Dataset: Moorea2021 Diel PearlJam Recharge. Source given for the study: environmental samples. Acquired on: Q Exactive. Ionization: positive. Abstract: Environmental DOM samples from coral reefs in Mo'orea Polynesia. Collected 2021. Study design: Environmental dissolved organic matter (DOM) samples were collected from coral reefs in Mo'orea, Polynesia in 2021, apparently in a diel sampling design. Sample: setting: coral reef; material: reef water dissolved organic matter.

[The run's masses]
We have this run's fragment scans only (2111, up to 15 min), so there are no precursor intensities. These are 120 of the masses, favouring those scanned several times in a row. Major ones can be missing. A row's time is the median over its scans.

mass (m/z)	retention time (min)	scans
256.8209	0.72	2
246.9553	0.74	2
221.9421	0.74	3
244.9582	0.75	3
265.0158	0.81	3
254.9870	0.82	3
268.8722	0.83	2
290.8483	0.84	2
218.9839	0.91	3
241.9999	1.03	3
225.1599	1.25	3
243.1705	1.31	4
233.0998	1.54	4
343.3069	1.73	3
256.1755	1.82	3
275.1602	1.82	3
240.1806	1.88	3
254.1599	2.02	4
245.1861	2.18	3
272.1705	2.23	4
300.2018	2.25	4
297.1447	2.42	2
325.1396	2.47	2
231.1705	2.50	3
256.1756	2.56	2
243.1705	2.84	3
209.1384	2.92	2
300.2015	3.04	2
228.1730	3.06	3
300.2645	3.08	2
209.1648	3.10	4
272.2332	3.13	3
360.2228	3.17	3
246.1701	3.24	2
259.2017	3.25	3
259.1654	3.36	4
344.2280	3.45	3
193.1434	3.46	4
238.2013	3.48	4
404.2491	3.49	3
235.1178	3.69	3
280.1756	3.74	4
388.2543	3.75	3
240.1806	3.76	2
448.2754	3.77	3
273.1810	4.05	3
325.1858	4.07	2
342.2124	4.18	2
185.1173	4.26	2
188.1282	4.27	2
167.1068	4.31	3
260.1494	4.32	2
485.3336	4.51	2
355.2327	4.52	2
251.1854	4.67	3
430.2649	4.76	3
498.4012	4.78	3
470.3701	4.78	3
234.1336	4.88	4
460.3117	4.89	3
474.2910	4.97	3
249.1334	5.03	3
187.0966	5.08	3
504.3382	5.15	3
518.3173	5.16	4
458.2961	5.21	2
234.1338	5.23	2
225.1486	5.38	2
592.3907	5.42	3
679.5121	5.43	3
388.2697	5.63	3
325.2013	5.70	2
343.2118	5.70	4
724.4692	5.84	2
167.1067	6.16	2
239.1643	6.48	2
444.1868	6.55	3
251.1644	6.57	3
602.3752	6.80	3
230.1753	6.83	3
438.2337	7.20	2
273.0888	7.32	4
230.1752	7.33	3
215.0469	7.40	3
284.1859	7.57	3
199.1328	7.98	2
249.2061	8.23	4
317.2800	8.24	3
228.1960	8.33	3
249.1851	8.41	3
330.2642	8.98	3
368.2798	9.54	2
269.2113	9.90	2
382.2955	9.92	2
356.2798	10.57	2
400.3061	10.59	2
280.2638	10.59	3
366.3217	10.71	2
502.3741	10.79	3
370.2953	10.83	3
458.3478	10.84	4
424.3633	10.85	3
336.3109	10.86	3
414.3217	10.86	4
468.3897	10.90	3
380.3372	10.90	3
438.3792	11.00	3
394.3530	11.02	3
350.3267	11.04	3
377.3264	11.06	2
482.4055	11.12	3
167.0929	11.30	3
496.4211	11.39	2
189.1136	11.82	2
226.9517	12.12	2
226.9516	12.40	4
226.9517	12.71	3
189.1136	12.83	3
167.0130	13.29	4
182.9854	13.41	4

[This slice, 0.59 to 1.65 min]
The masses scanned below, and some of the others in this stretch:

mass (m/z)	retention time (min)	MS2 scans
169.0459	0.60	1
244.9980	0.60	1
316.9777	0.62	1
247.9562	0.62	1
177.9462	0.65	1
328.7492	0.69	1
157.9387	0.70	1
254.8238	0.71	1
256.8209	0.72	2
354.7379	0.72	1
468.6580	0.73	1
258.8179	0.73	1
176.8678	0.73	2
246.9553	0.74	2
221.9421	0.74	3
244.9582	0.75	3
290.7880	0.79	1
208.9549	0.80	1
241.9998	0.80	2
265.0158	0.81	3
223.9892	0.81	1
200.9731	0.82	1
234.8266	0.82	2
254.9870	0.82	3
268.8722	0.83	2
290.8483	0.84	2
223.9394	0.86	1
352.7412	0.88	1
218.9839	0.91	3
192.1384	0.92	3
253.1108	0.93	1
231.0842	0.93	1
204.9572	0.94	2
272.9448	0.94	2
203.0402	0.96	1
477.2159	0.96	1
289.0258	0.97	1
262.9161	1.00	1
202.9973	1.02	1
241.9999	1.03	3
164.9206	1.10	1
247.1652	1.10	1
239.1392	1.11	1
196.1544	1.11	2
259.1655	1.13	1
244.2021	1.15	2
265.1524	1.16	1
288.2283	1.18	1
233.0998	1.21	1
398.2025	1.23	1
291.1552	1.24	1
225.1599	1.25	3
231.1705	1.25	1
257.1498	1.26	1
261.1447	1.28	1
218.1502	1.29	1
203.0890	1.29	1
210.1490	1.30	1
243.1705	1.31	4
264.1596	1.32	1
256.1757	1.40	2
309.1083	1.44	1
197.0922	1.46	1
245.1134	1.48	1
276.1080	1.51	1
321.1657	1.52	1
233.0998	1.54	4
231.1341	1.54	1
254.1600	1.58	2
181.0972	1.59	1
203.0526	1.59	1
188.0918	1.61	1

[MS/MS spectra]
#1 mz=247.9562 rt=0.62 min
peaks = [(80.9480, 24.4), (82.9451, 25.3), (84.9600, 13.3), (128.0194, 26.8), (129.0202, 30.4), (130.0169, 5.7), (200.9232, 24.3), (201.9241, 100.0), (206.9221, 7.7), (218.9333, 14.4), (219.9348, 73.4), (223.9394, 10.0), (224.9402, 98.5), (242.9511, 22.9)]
Reads as inorganic or metal-containing ion. Estimated probability 0.80.

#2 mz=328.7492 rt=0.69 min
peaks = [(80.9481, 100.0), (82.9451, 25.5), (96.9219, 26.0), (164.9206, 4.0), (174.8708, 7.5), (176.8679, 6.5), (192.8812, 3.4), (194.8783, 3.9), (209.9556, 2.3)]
Reads as inorganic or metal-containing ion. Estimated probability 0.80.

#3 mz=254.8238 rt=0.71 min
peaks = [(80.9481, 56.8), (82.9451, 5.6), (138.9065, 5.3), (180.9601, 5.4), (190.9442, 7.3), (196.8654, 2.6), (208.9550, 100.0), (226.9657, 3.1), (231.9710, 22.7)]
Reads as inorganic or metal-containing ion. Estimated probability 0.80.

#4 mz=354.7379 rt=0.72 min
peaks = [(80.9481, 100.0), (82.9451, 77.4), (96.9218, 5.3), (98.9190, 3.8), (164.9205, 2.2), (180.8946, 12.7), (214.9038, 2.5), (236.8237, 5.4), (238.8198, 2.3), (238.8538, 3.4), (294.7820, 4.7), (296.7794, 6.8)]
Reads as inorganic or metal-containing ion. Estimated probability 0.80.

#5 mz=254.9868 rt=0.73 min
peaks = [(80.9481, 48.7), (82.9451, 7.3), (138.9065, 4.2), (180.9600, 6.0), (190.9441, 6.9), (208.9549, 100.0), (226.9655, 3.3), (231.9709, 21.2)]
Reads as inorganic or metal-containing ion. Estimated probability 0.80.

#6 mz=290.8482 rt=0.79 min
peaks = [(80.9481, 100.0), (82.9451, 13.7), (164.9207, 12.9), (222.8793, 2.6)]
Reads as inorganic or metal-containing ion. Estimated probability 0.80.

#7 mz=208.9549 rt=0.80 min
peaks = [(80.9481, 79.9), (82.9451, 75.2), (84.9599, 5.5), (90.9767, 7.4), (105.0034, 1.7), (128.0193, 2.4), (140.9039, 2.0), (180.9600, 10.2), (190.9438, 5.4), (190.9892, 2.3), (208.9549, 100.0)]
Reads as inorganic or metal-containing ion. Estimated probability 0.80.

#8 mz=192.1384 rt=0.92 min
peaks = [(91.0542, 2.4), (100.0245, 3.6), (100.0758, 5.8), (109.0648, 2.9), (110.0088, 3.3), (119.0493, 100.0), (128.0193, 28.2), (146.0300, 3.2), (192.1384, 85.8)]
The ion is C12H18NO+. Estimated probability 1.00. Class: Benzene and substituted derivatives.
Peak formulas, by exact mass:
  100.0758 C5H10NO+ (C7H8 lost)
  119.0493 C8H7O+ (C4H11N lost)
  192.1384 precursor

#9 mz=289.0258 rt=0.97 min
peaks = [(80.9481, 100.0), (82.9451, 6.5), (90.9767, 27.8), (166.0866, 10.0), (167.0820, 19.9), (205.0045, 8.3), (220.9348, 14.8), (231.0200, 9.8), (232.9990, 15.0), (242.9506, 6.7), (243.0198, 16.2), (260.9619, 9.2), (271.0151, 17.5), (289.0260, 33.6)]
Precursor loses H2O to 271.0151, CH2O2 to 243.0198. No confident formula. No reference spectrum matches.

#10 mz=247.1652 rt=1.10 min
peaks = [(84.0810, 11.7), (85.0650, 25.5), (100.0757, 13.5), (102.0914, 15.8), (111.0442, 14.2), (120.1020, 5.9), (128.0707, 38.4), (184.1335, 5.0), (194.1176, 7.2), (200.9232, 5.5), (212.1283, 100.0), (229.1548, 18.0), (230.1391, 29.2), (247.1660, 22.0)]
The ion is C11H23N2O4+. Estimated probability 1.00.
Peak formulas, by exact mass:
  84.0810 C5H10N+
  85.0650 C5H9O+
  100.0757 C5H10NO+
  102.0914 C5H12NO+
  111.0442 C6H7O2+
  120.1020 C5H14NO2+
  128.0707 C6H10NO2+
  184.1335 C10H18NO2+ (CH5NO2 lost)
  194.1176 C11H16NO2+ (2 H2O + NH3 lost)
  212.1283 C11H18NO3+ (H2O + NH3 lost)
  229.1548 C11H21N2O3+ (H2O lost)
  230.1391 C11H20NO4+ (NH3 lost)
  247.1660 precursor

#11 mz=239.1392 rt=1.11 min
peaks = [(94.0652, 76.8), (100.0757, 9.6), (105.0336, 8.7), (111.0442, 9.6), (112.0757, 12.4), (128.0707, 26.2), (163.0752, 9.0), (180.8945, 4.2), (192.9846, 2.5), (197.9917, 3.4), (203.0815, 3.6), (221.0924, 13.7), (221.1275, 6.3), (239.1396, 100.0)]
The ion is C12H19N2O3+. Estimated probability 0.99.
Peak formulas, by exact mass:
  94.0652 C6H8N+
  100.0757 C5H10NO+
  105.0336 C7H5O+
  111.0442 C6H7O2+
  112.0757 C6H10NO+
  128.0707 C6H10NO2+
  163.0752 C10H11O2+ (C2H8N2O lost)
  239.1396 precursor

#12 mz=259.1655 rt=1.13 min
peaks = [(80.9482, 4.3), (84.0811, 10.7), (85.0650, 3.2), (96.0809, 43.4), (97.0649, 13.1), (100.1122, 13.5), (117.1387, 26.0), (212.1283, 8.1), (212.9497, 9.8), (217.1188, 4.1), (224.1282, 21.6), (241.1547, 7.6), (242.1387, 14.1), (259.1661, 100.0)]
Likely formula C12H22N2O4 ([M+H]+, ion C12H23N2O4+). Estimated probability 0.72.
Peak formulas, by exact mass:
  84.0811 C5H10N+
  85.0650 C5H9O+
  96.0809 C6H10N+
  97.0649 C6H9O+
  100.1122 C6H14N+
  117.1387 C6H17N2+
  212.1283 C11H18NO3+ (CH5NO lost)
  217.1188 C9H17N2O4+ (C3H6 lost)
  224.1282 C12H18NO3+ (H2O + NH3 lost)
  241.1547 C12H21N2O3+ (H2O lost)
  242.1387 C12H20NO4+ (NH3 lost)
  259.1661 precursor

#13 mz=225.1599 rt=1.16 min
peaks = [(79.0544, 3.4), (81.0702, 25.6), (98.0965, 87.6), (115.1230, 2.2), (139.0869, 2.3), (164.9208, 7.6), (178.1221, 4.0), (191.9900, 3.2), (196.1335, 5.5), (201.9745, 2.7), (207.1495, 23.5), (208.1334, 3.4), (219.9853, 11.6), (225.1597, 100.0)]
The ion is C12H21N2O2+. Estimated probability 1.00.
Peak formulas, by exact mass:
  81.0702 C6H9+
  98.0965 C6H12N+
  178.1221 C11H16NO+ (CH5NO lost)
  196.1335 C11H18NO2+ (CH3N lost)
  207.1495 C12H19N2O+ (H2O lost)
  225.1597 precursor

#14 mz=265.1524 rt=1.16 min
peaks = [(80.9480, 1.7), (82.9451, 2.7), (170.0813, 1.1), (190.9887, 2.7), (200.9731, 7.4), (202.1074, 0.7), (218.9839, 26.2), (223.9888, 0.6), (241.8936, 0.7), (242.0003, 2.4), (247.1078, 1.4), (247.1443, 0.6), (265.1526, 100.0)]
The ion is C12H22N2NaO3+. Another ion of the same compound would help confirm this.

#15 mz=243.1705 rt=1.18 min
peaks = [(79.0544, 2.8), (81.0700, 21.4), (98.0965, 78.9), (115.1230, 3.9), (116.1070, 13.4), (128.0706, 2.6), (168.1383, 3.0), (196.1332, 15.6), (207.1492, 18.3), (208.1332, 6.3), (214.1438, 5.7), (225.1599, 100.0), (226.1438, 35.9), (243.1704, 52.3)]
The ion is C12H23N2O3+. Estimated probability 0.99.
Peak formulas, by exact mass:
  81.0700 C6H9+
  98.0965 C6H12N+
  116.1070 C6H14NO+
  196.1332 C11H18NO2+ (CH5NO lost)
  207.1492 C12H19N2O+ (2 H2O lost)
  208.1332 C12H18NO2+ (H2O + NH3 lost)
  214.1438 C11H20NO3+ (CH3N lost)
  225.1599 C12H21N2O2+ (H2O lost)
  226.1438 C12H20NO3+ (NH3 lost)
  243.1704 precursor

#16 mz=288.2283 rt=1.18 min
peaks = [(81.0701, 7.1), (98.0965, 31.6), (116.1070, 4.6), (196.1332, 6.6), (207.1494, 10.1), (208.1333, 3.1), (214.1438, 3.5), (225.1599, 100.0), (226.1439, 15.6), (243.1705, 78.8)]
Precursor loses C2H7N to 243.1705. Ranked ion formulas (unconfirmed): C14H30N3O3+ 0.82. If right, neutral C14H29N3O3, [M+H]+. Under C14H30N3O3+: fragments: 243.1705 C12H23N2O3+, 225.1599 C12H21N2O2+, 207.1494 C12H19N2O+, 196.1332 C11H18NO2+, 116.1070 C6H14NO+, 98.0965 C6H12N+, 81.0701 C6H9+. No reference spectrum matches.

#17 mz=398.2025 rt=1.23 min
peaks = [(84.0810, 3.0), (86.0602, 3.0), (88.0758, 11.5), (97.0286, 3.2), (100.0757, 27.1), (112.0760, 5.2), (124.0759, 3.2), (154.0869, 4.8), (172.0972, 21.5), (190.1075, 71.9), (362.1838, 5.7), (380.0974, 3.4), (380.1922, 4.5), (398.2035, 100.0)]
Tentative composition C16H32NO10+. Estimated probability 0.67.
Peak formulas, by exact mass:
  84.0810 C5H10N+
  86.0602 C4H8NO+
  88.0758 C4H10NO+
  97.0286 C5H5O2+
  100.0757 C5H10NO+
  112.0760 C6H10NO+
  124.0759 C7H10NO+
  154.0869 C8H12NO2+
  172.0972 C8H14NO3+
  190.1075 C8H16NO4+
  380.1922 C16H30NO9+ (H2O lost)
  398.2035 precursor

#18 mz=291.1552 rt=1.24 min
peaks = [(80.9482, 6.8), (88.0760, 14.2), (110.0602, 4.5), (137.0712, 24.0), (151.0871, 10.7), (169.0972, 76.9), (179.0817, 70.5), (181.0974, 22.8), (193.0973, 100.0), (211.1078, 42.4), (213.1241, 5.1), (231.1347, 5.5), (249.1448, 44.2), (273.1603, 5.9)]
Likely formula C12H22N2O6 ([M+H]+, ion C12H23N2O6+). Estimated probability 0.96.
Peak formulas, by exact mass:
  88.0760 C4H10NO+
  110.0602 C6H8NO+
  137.0712 C7H9N2O+
  151.0871 C8H11N2O+
  169.0972 C8H13N2O2+
  179.0817 C9H11N2O2+
  181.0974 C9H13N2O2+
  193.0973 C10H13N2O2+
  211.1078 C10H15N2O3+
  213.1241 C10H17N2O3+ (C2H6O3 lost)
  231.1347 C10H19N2O4+ (C2H4O2 lost)
  249.1448 C10H21N2O5+ (C2H2O lost)

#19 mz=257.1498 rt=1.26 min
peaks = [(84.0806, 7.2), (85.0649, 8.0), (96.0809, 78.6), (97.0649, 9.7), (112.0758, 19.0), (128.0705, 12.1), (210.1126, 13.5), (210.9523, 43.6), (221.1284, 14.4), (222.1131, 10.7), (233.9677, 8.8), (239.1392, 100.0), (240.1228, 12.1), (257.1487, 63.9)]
The ion is C12H21N2O4+. Estimated probability 0.91.
Peak formulas, by exact mass:
  84.0806 C5H10N+
  85.0649 C5H9O+
  96.0809 C6H10N+
  97.0649 C6H9O+
  112.0758 C6H10NO+
  128.0705 C6H10NO2+
  210.1126 C11H16NO3+ (CH5NO lost)
  221.1284 C12H17N2O2+ (2 H2O lost)
  222.1131 C12H16NO3+ (H2O + NH3 lost)
  239.1392 C12H19N2O3+ (H2O lost)
  240.1228 C12H18NO4+ (NH3 lost)
  257.1487 precursor

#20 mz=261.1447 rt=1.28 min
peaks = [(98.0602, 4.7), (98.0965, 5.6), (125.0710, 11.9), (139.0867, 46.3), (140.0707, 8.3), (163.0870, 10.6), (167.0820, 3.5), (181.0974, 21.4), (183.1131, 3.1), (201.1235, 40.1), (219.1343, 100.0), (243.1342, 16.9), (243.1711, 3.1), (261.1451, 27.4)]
Likely formula C11H20N2O5 ([M+H]+, ion C11H21N2O5+). Estimated probability 0.79.
Chance of each structure for C11H20N2O5 [M+H]+:
  pochonicine, CC(=O)NCC1C(O)C(O)C2C(O)CC(CO)N12 12%
  none of these 88%
Peak formulas, by exact mass:
  98.0602 C5H8NO+
  98.0965 C6H12N+
  125.0710 C6H9N2O+
  139.0867 C7H11N2O+
  140.0707 C7H10NO2+
  163.0870 C9H11N2O+
  181.0974 C9H13N2O2+
  201.1235 C9H17N2O3+ (C2H4O2 lost)
  219.1343 C9H19N2O4+ (C2H2O lost)
  243.1342 C11H19N2O4+ (H2O lost)
  261.1451 precursor

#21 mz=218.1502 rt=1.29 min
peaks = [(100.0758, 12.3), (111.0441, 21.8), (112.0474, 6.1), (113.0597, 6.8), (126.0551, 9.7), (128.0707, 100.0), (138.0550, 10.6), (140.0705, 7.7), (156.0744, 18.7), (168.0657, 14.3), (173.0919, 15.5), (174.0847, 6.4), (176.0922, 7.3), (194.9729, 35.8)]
Precursor loses C2H7N to 173.0919. Fragments with one fitting formula: 173.0919 C7H13N2O3+, 128.0707 C6H10NO2+, 113.0597 C6H9O2+, 100.0758 C5H10NO+. No confident formula. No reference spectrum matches.

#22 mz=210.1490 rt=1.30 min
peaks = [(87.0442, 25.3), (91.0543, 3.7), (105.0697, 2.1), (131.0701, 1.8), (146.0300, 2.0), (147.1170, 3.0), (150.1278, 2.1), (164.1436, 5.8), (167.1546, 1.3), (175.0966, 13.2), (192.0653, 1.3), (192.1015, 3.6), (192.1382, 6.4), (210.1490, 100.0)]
The ion is C12H20NO2+. Estimated probability 0.99.
Peak formulas, by exact mass:
  87.0442 C4H7O2+
  91.0543 C7H7+
  105.0697 C8H9+
  147.1170 C11H15+ (CH5NO2 lost)
  150.1278 C10H16N+ (C2H4O2 lost)
  164.1436 C11H18N+ (CH2O2 lost)
  192.1382 C12H18NO+ (H2O lost)
  210.1490 precursor

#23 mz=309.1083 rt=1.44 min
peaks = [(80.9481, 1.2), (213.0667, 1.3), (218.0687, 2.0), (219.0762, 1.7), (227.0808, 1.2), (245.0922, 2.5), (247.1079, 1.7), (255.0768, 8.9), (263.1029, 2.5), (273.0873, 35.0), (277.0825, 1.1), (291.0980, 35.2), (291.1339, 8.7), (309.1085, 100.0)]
Likely formula C14H16N2O6 ([M+H]+, ion C14H17N2O6+). Estimated probability 0.86.
Peak formulas, by exact mass:
  219.0762 C11H11N2O3+ (C3H6O3 lost)
  245.0922 C13H13N2O3+ (CH2O2 + H2O lost)
  247.1079 C13H15N2O3+ (CH2O3 lost)
  255.0768 C14H11N2O3+ (3 H2O lost)
  263.1029 C13H15N2O4+ (CH2O2 lost)
  273.0873 C14H13N2O4+ (2 H2O lost)
  291.0980 C14H15N2O5+ (H2O lost)
  309.1085 precursor

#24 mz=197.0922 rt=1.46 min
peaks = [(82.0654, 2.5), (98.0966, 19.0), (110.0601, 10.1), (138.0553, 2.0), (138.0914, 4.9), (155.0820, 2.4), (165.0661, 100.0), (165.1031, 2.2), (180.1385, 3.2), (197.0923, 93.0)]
The ion is C9H13N2O3+. Estimated probability 0.99.
Peak formulas, by exact mass:
  98.0966 C6H12N+ (C3HNO3 lost)
  110.0601 C6H8NO+ (C3H5NO2 lost)
  138.0914 C8H12NO+ (CHNO2 lost)
  165.0661 C8H9N2O2+ (CH4O lost)
  197.0923 precursor

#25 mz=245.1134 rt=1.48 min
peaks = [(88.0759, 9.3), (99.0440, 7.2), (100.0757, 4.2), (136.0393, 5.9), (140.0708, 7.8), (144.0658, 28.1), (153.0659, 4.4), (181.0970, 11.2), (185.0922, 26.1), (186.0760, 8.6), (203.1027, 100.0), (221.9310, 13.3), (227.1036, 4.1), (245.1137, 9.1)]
The ion is C10H17N2O5+. Estimated probability 1.00.
Peak formulas, by exact mass:
  88.0759 C4H10NO+
  99.0440 C5H7O2+
  100.0757 C5H10NO+
  136.0393 C7H6NO2+
  140.0708 C7H10NO2+
  144.0658 C6H10NO3+
  153.0659 C7H9N2O2+ (C3H8O3 lost)
  181.0970 C9H13N2O2+ (CH2O2 + H2O lost)
  185.0922 C8H13N2O3+ (C2H4O2 lost)
  186.0760 C8H12NO4+ (C2H5NO lost)
  203.1027 C8H15N2O4+ (C2H2O lost)
  227.1036 C10H15N2O4+ (H2O lost)
  245.1137 precursor

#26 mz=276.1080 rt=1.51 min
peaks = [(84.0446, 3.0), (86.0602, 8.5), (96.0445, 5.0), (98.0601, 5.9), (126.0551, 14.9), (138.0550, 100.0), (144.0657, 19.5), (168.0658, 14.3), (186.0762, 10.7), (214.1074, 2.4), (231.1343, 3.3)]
The ion is C11H18NO7+. Estimated probability 1.00. Class: Organooxygen compounds.
Peak formulas, by exact mass:
  86.0602 C4H8NO+
  96.0445 C5H6NO+
  98.0601 C5H8NO+
  126.0551 C6H8NO2+
  138.0550 C7H8NO2+
  144.0657 C6H10NO3+
  168.0658 C8H10NO3+
  186.0762 C8H12NO4+ (C3H6O3 lost)

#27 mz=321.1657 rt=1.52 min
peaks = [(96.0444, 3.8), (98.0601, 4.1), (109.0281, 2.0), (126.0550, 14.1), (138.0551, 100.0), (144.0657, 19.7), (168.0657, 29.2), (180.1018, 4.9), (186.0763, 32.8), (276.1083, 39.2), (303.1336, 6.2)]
The ion is C13H25N2O7+. Estimated probability 1.00.
Peak formulas, by exact mass:
  98.0601 C5H8NO+
  126.0550 C6H8NO2+
  138.0551 C7H8NO2+
  144.0657 C6H10NO3+
  168.0657 C8H10NO3+
  180.1018 C10H14NO2+
  186.0763 C8H12NO4+
  276.1083 C11H18NO7+ (C2H7N lost)

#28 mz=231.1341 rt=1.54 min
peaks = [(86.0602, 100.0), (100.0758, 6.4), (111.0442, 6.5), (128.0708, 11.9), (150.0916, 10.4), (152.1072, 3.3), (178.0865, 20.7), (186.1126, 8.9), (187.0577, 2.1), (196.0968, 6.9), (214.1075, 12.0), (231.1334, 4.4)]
Likely formula C10H18N2O4 ([M+H]+, ion C10H19N2O4+). Estimated probability 0.94. Class: Carboxylic acids and derivatives.
Peak formulas, by exact mass:
  86.0602 C4H8NO+
  100.0758 C5H10NO+
  111.0442 C6H7O2+
  128.0708 C6H10NO2+
  150.0916 C9H12NO+
  178.0865 C10H12NO2+ (2 H2O + NH3 lost)
  186.1126 C9H16NO3+ (CH3NO lost)
  196.0968 C10H14NO3+ (H2O + NH3 lost)
  214.1075 C10H16NO4+ (NH3 lost)
  231.1334 precursor

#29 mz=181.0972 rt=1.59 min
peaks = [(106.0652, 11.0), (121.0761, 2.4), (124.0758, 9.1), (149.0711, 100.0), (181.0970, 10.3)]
The ion is C9H13N2O2+. Estimated probability 1.00.
Peak formulas, by exact mass:
  106.0652 C7H8N+ (C2H5NO2 lost)
  124.0758 C7H10NO+ (C2H3NO lost)
  149.0711 C8H9N2O+ (CH4O lost)
  181.0970 precursor

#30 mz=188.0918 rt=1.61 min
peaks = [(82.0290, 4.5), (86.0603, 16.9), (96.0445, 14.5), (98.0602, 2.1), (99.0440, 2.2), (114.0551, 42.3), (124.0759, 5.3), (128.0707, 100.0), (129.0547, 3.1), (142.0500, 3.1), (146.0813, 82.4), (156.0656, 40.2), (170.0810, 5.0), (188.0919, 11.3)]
Likely formula C8H13NO4 ([M+H]+, ion C8H14NO4+). Estimated probability 0.89.
Chance of each structure for C8H13NO4 [M+H]+:
  methyl (2S,4R)-1-acetyl-4-hydroxypyrrolidine-2-carboxylate, COC(=O)C1CC(O)CN1C(C)=O 8%
  methyl (Z)-2-acetamido-4-methoxybut-2-enoate, COCC=C(NC(C)=O)C(=O)OC 6%
  none of these 86%
Peak formulas, by exact mass:
  82.0290 C4H4NO+
  86.0603 C4H8NO+
  96.0445 C5H6NO+ (C3H8O3 lost)
  114.0551 C5H8NO2+ (C3H6O2 lost)
  124.0759 C7H10NO+ (CH2O2 + H2O lost)
  128.0707 C6H10NO2+ (C2H4O2 lost)
  146.0813 C6H12NO3+ (C2H2O lost)
  156.0656 C7H10NO3+ (CH4O lost)
  170.0810 C8H12NO3+ (H2O lost)
  188.0919 precursor

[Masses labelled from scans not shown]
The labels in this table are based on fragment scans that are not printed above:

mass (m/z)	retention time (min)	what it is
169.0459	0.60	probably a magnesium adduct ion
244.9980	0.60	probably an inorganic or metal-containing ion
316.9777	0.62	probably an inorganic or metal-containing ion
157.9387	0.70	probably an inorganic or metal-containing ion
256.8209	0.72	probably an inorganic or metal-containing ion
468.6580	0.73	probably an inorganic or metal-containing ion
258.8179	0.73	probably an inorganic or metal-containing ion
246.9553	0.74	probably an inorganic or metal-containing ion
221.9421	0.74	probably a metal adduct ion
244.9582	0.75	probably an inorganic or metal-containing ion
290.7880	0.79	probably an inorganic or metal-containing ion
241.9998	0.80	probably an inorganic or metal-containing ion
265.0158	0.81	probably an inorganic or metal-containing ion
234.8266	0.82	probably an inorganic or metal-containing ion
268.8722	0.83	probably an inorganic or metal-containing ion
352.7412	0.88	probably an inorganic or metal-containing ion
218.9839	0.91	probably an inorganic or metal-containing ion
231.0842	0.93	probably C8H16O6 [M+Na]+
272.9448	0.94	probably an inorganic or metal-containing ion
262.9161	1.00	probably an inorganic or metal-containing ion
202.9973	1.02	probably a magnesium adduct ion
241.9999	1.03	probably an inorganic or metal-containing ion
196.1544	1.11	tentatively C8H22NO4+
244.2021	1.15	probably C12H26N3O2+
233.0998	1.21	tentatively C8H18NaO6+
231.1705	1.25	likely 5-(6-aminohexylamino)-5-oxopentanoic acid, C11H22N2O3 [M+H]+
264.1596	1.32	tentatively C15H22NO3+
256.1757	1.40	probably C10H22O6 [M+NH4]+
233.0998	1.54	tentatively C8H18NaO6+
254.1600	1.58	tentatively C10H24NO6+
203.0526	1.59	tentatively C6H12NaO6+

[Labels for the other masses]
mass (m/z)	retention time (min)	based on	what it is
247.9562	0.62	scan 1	probably an inorganic or metal-containing ion
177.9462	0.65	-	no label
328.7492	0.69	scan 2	probably an inorganic or metal-containing ion
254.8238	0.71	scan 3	probably an inorganic or metal-containing ion
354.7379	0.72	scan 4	probably an inorganic or metal-containing ion
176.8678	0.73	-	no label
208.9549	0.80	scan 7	probably an inorganic or metal-containing ion
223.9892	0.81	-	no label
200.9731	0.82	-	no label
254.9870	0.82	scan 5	probably an inorganic or metal-containing ion
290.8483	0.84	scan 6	probably an inorganic or metal-containing ion
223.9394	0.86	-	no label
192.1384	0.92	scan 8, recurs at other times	C12H18NO+ (perhaps background, or a peak's tail)
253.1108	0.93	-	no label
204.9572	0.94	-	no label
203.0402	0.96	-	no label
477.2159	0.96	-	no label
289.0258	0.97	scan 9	no label
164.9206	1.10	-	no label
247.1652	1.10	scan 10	C11H23N2O4+
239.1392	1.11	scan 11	C12H19N2O3+
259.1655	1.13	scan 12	probably C12H22N2O4 [M+H]+
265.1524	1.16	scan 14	probably C12H22N2NaO3+
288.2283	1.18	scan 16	no label
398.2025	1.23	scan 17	tentatively C16H32NO10+
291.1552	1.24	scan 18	probably C12H22N2O6 [M+H]+
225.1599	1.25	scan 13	C12H21N2O2+
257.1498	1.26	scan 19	C12H21N2O4+
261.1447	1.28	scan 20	probably C11H20N2O5 [M+H]+
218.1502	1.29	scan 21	no label
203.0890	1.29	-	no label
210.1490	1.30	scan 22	C12H20NO2+
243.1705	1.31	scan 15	C12H23N2O3+
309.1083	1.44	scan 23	probably C14H16N2O6 [M+H]+
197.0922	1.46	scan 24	C9H13N2O3+
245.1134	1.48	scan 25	C10H17N2O5+
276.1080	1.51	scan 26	C11H18NO7+
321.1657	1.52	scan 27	C13H25N2O7+
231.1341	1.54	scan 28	probably C10H18N2O4 [M+H]+
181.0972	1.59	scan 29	C9H13N2O2+
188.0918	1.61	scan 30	probably C8H13NO4 [M+H]+